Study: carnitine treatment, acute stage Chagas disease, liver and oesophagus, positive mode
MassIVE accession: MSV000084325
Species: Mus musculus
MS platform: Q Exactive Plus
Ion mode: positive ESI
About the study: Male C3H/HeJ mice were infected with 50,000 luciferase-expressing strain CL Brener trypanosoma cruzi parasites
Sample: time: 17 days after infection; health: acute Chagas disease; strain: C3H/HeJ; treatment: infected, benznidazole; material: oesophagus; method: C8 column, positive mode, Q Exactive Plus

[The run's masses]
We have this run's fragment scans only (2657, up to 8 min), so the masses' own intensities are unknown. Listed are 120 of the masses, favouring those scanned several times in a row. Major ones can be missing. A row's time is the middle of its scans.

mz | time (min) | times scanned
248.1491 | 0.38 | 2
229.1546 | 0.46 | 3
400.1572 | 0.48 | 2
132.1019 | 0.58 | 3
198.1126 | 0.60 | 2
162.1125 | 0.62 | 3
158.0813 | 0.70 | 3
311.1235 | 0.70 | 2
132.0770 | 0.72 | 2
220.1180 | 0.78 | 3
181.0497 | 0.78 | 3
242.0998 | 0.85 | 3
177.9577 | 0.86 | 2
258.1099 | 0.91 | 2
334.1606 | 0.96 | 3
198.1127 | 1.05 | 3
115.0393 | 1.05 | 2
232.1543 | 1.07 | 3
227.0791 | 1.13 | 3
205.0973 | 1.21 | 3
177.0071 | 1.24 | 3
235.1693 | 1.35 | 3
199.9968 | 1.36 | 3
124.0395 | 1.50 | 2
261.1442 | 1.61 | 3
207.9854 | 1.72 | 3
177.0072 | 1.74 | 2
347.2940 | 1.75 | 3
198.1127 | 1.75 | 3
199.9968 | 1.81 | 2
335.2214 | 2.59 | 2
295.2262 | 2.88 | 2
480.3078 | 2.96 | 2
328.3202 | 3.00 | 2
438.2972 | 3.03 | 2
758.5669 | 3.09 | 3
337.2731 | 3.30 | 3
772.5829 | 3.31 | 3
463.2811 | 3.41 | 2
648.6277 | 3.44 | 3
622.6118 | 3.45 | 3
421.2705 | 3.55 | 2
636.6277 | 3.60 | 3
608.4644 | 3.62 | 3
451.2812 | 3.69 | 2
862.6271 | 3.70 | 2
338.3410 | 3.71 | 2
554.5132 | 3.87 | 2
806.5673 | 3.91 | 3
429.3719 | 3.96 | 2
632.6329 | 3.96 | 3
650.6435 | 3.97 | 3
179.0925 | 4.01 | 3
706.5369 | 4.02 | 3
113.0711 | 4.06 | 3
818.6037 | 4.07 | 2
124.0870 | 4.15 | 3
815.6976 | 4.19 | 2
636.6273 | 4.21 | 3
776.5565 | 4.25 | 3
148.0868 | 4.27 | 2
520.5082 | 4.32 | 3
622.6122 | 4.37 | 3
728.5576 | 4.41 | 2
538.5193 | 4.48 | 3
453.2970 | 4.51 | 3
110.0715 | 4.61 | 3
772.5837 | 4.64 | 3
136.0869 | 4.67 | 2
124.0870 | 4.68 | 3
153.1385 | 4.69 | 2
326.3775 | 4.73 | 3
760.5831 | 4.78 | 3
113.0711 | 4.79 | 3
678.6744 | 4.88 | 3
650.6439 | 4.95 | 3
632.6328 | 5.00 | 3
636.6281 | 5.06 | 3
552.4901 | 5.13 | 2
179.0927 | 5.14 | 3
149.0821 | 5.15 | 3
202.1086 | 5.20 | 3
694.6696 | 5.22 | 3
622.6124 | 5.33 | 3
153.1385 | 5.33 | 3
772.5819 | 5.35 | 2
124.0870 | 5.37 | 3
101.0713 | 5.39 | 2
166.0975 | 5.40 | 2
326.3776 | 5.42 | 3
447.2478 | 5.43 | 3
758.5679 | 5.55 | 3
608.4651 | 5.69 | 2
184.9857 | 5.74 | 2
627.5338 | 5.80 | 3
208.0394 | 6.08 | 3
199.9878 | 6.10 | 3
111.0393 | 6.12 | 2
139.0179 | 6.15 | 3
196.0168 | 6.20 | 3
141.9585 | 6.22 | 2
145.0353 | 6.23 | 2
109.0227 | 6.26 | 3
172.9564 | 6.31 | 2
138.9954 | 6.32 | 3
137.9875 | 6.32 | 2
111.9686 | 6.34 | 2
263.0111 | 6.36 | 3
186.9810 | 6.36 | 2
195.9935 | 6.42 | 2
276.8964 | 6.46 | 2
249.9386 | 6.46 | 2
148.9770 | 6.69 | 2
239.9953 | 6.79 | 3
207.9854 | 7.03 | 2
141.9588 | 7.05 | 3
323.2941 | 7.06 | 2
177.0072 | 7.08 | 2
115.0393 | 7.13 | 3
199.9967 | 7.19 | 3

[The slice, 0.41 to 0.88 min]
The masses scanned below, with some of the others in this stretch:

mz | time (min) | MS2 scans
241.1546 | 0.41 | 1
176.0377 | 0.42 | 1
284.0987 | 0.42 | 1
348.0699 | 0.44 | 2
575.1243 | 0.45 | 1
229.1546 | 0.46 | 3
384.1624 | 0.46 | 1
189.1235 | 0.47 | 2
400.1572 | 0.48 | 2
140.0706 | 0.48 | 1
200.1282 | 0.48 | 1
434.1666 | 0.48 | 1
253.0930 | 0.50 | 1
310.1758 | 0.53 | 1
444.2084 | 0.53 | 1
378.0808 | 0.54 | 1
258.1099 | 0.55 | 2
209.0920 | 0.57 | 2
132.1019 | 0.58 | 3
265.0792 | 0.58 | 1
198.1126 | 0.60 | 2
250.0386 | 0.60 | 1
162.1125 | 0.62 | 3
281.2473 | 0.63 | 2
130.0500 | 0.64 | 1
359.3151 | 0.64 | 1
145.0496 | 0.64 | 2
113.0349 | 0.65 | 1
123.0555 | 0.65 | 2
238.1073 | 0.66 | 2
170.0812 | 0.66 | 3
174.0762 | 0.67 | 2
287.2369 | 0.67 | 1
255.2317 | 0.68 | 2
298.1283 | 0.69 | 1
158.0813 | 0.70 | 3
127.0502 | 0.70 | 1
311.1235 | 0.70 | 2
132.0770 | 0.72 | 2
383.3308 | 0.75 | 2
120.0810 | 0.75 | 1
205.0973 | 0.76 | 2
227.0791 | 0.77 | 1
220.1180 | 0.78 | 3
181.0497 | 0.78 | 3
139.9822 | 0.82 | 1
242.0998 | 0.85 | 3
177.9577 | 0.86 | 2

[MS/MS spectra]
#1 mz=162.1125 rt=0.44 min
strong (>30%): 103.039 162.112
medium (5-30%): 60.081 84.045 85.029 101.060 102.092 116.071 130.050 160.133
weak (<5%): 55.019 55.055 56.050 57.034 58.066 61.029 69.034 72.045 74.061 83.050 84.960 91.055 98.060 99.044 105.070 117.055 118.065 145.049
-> The ion is C7H16NO3+. Likely class: Organonitrogen compounds.
Peaks:
162.112 C7H16NO3+ (precursor)
117.055 C5H9O3+
116.071 C5H10NO2+
103.039 C4H7O3+
102.092 C5H12NO+
101.060 C5H9O2+
99.044 C5H7O2+
98.060 C5H8NO+
91.055 C7H7+
85.029 C4H5O2+
84.045 C4H6NO+
83.050 C5H7O+
74.061 C3H8NO+
72.045 C3H6NO+
69.034 C4H5O+
61.029 C2H5O2+
60.081 C3H10N+
58.066 C3H8N+
57.034 C3H5O+
56.050 C3H6N+
55.055 C4H7+
55.019 C3H3O+

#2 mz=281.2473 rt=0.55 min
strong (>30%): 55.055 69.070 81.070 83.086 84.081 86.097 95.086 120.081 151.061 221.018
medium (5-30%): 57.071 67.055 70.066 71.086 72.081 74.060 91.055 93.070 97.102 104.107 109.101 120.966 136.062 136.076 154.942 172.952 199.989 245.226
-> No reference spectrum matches. No formula scored well. Mass differences fit 2 H2O to 245.226. By mass alone: 109.101 C8H13+, 97.102 C7H13+, 95.086 C7H11+, 93.070 C7H9+, 83.086 C6H11+, 81.070 C6H9+, 74.060 C3H8NO+, 72.081 C4H10N+, 71.086 C5H11+, 70.066 C4H8N+, 69.070 C5H9+, 67.055 C5H7+, 57.071 C4H9+, 55.055 C4H7+.

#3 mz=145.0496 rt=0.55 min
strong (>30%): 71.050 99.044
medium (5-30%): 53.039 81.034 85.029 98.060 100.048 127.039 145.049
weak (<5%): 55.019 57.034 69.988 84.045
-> The ion is C6H9O4+.
Peaks:
145.049 C6H9O4+ (precursor)
127.039 C6H7O3+
99.044 C5H7O2+
85.029 C4H5O2+
81.034 C5H5O+
71.050 C4H7O+
57.034 C3H5O+
55.019 C3H3O+
53.039 C4H5+

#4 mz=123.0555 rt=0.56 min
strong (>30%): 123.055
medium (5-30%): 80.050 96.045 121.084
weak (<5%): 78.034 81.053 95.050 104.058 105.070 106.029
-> C6H6N2O, seen as [M+H]+; assigned to Nicotinamide, NC(=O)c1cccnc1. Likely class: Pyridines and derivatives.
Chance of each structure for C6H6N2O [M+H]+:
Nicotinamide, NC(=O)c1cccnc1 99%
not listed 1%
Peaks:
123.055 C6H7N2O+ (precursor)
106.029 C6H4NO+
96.045 C5H6NO+
80.050 C5H6N+
78.034 C5H4N+

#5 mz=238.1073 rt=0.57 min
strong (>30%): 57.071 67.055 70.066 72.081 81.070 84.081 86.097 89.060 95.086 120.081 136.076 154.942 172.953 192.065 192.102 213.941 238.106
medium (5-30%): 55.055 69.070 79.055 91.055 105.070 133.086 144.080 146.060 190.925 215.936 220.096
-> The ion is C12H16NO4+.
Peaks:
238.106 C12H16NO4+ (precursor)
192.102 C11H14NO2+
192.065 C10H10NO3+
146.060 C9H8NO+
144.080 C10H10N+
136.076 C8H10NO+
133.086 C6H13O3+
120.081 C8H10N+
105.070 C8H9+
95.086 C7H11+
91.055 C7H7+
89.060 C4H9O2+
86.097 C5H12N+
84.081 C5H10N+
81.070 C6H9+
79.055 C6H7+
72.081 C4H10N+
70.066 C4H8N+
69.070 C5H9+
67.055 C5H7+
57.071 C4H9+
55.055 C4H7+

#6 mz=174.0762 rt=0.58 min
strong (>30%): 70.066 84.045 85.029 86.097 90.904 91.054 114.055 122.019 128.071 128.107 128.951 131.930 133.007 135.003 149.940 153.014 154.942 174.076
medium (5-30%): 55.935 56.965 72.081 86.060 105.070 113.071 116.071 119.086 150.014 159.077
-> The ion is C7H12NO4+. A better scan would help confirm this.

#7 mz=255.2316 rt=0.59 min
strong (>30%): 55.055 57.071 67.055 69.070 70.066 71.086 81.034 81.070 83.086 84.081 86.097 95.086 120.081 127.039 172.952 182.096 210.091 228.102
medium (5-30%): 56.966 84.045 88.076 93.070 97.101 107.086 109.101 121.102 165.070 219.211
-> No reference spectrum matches. No formula scored well. Mass differences fit 2 H2O to 219.211. By mass alone: 109.101 C8H13+, 97.101 C7H13+, 95.086 C7H11+, 83.086 C6H11+, 81.070 C6H9+, 71.086 C5H11+, 69.070 C5H9+, 67.055 C5H7+, 57.071 C4H9+, 55.055 C4H7+.

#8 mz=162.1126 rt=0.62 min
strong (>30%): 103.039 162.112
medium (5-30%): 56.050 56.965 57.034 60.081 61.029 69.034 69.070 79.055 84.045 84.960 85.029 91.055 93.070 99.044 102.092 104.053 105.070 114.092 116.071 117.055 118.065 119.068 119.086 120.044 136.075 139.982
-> The ion is C7H16NO3+.
Peaks:
162.112 C7H16NO3+ (precursor)
117.055 C5H9O3+
116.071 C5H10NO2+
114.092 C6H12NO+
103.039 C4H7O3+
102.092 C5H12NO+
99.044 C5H7O2+
91.055 C7H7+
85.029 C4H5O2+
84.045 C4H6NO+
79.055 C6H7+
69.070 C5H9+
69.034 C4H5O+
61.029 C2H5O2+
60.081 C3H10N+
57.034 C3H5O+
56.050 C3H6N+

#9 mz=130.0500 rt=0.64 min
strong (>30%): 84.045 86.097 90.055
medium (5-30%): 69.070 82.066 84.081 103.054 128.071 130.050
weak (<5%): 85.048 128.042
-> The ion is C5H8NO3+. Likely class: Carboxylic acids and derivatives.
Peaks:
130.050 C5H8NO3+ (precursor)
84.045 C4H6NO+

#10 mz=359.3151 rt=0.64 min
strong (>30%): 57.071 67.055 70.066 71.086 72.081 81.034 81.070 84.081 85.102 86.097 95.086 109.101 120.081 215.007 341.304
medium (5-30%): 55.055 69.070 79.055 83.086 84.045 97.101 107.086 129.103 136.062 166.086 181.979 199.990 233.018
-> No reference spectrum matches. No formula scored well. By mass alone: 129.103 C6H13N2O+, 120.081 C8H10N+, 109.101 C8H13+, 107.086 C8H11+, 97.101 C7H13+, 95.086 C7H11+, 86.097 C5H12N+, 85.102 C6H13+, 84.081 C5H10N+, 84.045 C4H6NO+, 83.086 C6H11+, 81.070 C6H9+, 81.034 C5H5O+, 79.055 C6H7+, 72.081 C4H10N+, 71.086 C5H11+, 70.066 C4H8N+, 69.070 C5H9+, 67.055 C5H7+, 57.071 C4H9+, 55.055 C4H7+.

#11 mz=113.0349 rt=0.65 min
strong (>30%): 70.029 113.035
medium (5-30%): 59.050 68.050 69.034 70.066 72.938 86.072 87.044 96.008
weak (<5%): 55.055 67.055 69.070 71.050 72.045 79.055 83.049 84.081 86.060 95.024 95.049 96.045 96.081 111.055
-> [M+H]+ of C4H4N2O2; best candidate, uncertain: Uracil, O=c1cc[nH]c(=O)[nH]1. Likely class: Diazines.
Chance of each structure for C4H4N2O2 [M+H]+:
Uracil, O=c1cc[nH]c(=O)[nH]1 57%
not listed 43%
Peaks:
113.035 C4H5N2O2+ (precursor)
96.008 C4H2NO2+
95.024 C4H3N2O+
70.029 C3H4NO+

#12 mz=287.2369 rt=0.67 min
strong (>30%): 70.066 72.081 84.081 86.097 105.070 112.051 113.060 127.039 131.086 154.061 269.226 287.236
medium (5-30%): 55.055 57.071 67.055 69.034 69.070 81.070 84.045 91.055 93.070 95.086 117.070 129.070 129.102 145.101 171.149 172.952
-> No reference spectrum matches. No formula scored well. By mass alone: 145.101 C11H13+, 131.086 C10H11+, 129.070 C10H9+, 117.070 C9H9+, 105.070 C8H9+, 95.086 C7H11+, 93.070 C7H9+, 91.055 C7H7+, 86.097 C5H12N+, 84.081 C5H10N+, 84.045 C4H6NO+, 81.070 C6H9+, 72.081 C4H10N+, 70.066 C4H8N+, 69.070 C5H9+, 69.034 C4H5O+, 67.055 C5H7+, 57.071 C4H9+, 55.055 C4H7+.

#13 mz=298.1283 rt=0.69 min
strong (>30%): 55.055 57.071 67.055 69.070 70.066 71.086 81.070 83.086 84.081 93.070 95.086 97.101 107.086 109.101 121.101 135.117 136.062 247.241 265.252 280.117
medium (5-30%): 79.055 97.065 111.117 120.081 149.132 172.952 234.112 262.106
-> Likely formula C14H19NO6 ([M+H]+, ion C14H20NO6+). A better scan would help confirm this.
Peaks:
280.117 C14H18NO5+
234.112 C13H16NO3+
149.132 C11H17+
136.062 C4H10NO4+
135.117 C10H15+
121.101 C9H13+
120.081 C8H10N+
111.117 C8H15+
109.101 C8H13+
107.086 C8H11+
97.101 C7H13+
97.065 C6H9O+
95.086 C7H11+
93.070 C7H9+
84.081 C5H10N+
83.086 C6H11+
81.070 C6H9+
79.055 C6H7+
71.086 C5H11+
70.066 C4H8N+
69.070 C5H9+
67.055 C5H7+
57.071 C4H9+
55.055 C4H7+

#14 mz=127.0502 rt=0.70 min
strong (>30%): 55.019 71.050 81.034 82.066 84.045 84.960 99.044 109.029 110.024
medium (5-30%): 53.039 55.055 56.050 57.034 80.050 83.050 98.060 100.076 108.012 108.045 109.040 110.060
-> Likely formula C5H6N2O2 ([M+H]+, ion C5H7N2O2+).

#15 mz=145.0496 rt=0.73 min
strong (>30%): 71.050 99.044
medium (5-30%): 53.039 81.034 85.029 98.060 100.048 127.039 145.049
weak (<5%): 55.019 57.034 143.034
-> The ion is C6H9O4+.
Peaks:
145.049 C6H9O4+ (precursor)
127.039 C6H7O3+
99.044 C5H7O2+
85.029 C4H5O2+
81.034 C5H5O+
71.050 C4H7O+
57.034 C3H5O+
55.019 C3H3O+
53.039 C4H5+

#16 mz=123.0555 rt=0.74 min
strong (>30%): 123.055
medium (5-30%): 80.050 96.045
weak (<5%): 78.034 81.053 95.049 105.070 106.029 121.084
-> Likely Nicotinamide, NC(=O)c1cccnc1 (C6H6N2O, [M+H]+). Likely class: Pyridines and derivatives.
Chance of each structure for C6H6N2O [M+H]+:
Nicotinamide, NC(=O)c1cccnc1 88%
not listed 12%
Peaks:
123.055 C6H7N2O+ (precursor)
106.029 C6H4NO+
96.045 C5H6NO+
80.050 C5H6N+
78.034 C5H4N+

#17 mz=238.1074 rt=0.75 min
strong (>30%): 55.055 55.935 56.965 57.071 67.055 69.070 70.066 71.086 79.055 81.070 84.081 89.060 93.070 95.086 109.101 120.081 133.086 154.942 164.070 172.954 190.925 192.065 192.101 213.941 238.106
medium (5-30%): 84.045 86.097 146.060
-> The ion is C12H16NO4+.
Peaks:
238.106 C12H16NO4+ (precursor)
192.101 C11H14NO2+
192.065 C10H10NO3+
164.070 C9H10NO2+
146.060 C9H8NO+
133.086 C6H13O3+
120.081 C8H10N+
109.101 C8H13+
95.086 C7H11+
93.070 C7H9+
89.060 C4H9O2+
86.097 C5H12N+
84.081 C5H10N+
84.045 C4H6NO+
81.070 C6H9+
79.055 C6H7+
71.086 C5H11+
70.066 C4H8N+
69.070 C5H9+
67.055 C5H7+
57.071 C4H9+
55.055 C4H7+

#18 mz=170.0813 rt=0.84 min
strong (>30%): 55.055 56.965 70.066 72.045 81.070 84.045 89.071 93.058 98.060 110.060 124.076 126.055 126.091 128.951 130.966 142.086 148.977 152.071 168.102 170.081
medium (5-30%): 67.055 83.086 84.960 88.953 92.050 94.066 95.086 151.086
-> The ion is C8H12NO3+.
Peaks:
170.081 C8H12NO3+ (precursor)
152.071 C8H10NO2+
142.086 C7H12NO2+
126.091 C7H12NO+
126.055 C6H8NO2+
124.076 C7H10NO+
110.060 C6H8NO+
98.060 C5H8NO+
95.086 C7H11+
94.066 C6H8N+
93.058 C6H7N+•
92.050 C6H6N+
84.045 C4H6NO+
83.086 C6H11+
81.070 C6H9+
72.045 C3H6NO+
70.066 C4H8N+
67.055 C5H7+
55.055 C4H7+

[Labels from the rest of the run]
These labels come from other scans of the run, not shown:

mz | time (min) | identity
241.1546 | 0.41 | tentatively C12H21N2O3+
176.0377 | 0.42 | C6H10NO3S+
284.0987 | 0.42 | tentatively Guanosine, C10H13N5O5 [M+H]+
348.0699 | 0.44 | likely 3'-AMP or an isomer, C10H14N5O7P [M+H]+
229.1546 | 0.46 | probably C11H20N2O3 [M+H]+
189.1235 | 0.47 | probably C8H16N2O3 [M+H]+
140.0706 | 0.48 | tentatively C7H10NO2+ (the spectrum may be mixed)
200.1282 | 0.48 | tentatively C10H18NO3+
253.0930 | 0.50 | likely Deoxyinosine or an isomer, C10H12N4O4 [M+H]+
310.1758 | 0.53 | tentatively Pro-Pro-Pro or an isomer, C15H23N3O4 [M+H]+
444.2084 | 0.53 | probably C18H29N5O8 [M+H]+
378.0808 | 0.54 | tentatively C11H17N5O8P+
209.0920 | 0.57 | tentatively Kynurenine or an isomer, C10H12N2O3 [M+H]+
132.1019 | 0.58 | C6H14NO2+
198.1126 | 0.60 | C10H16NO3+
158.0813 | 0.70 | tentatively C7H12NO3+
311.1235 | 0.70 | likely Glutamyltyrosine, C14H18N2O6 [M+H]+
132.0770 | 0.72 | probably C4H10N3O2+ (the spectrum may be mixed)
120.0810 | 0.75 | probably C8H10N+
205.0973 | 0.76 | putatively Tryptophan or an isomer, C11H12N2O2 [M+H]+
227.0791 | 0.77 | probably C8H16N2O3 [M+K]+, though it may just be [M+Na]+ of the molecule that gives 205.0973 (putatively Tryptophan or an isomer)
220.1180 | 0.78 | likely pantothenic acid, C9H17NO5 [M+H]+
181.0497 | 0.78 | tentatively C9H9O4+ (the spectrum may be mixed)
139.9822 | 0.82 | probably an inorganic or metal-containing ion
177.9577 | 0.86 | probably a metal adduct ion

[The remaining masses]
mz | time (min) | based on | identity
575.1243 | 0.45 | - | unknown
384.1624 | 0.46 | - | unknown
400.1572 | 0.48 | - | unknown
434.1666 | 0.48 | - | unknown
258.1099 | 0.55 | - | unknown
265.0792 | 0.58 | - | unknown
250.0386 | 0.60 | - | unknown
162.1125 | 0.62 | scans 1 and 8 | C7H16NO3+
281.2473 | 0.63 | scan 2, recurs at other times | unknown (perhaps background, or a peak's tail)
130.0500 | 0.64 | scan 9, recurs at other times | C5H8NO3+ (perhaps background, or a peak's tail)
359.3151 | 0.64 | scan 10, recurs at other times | unknown (perhaps background, or a peak's tail)
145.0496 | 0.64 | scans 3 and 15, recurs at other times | C6H9O4+ (perhaps background, or a peak's tail)
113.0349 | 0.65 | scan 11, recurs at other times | tentatively Uracil, C4H4N2O2 [M+H]+ (perhaps background, or a peak's tail)
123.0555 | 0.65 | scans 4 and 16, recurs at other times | Nicotinamide, C6H6N2O [M+H]+ (perhaps background, or a peak's tail)
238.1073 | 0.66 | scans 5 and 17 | C12H16NO4+
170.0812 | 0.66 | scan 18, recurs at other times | C8H12NO3+ (perhaps background, or a peak's tail)
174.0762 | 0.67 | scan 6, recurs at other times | probably C7H12NO4+ (perhaps background, or a peak's tail)
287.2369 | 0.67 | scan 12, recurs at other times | unknown (perhaps background, or a peak's tail)
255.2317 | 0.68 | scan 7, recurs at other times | unknown (perhaps background, or a peak's tail)
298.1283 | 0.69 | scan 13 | probably C14H19NO6 [M+H]+
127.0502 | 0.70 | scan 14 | probably C5H6N2O2 [M+H]+
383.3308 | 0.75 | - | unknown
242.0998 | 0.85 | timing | probably [M+Na]+ of the molecule that gives 220.1180 (likely pantothenic acid)

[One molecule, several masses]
- At 0.78 min, 2 masses probably come from one molecule, likely pantothenic acid (C9H17NO5): 220.1180 [M+H]+ and 242.0998 [M+Na]+.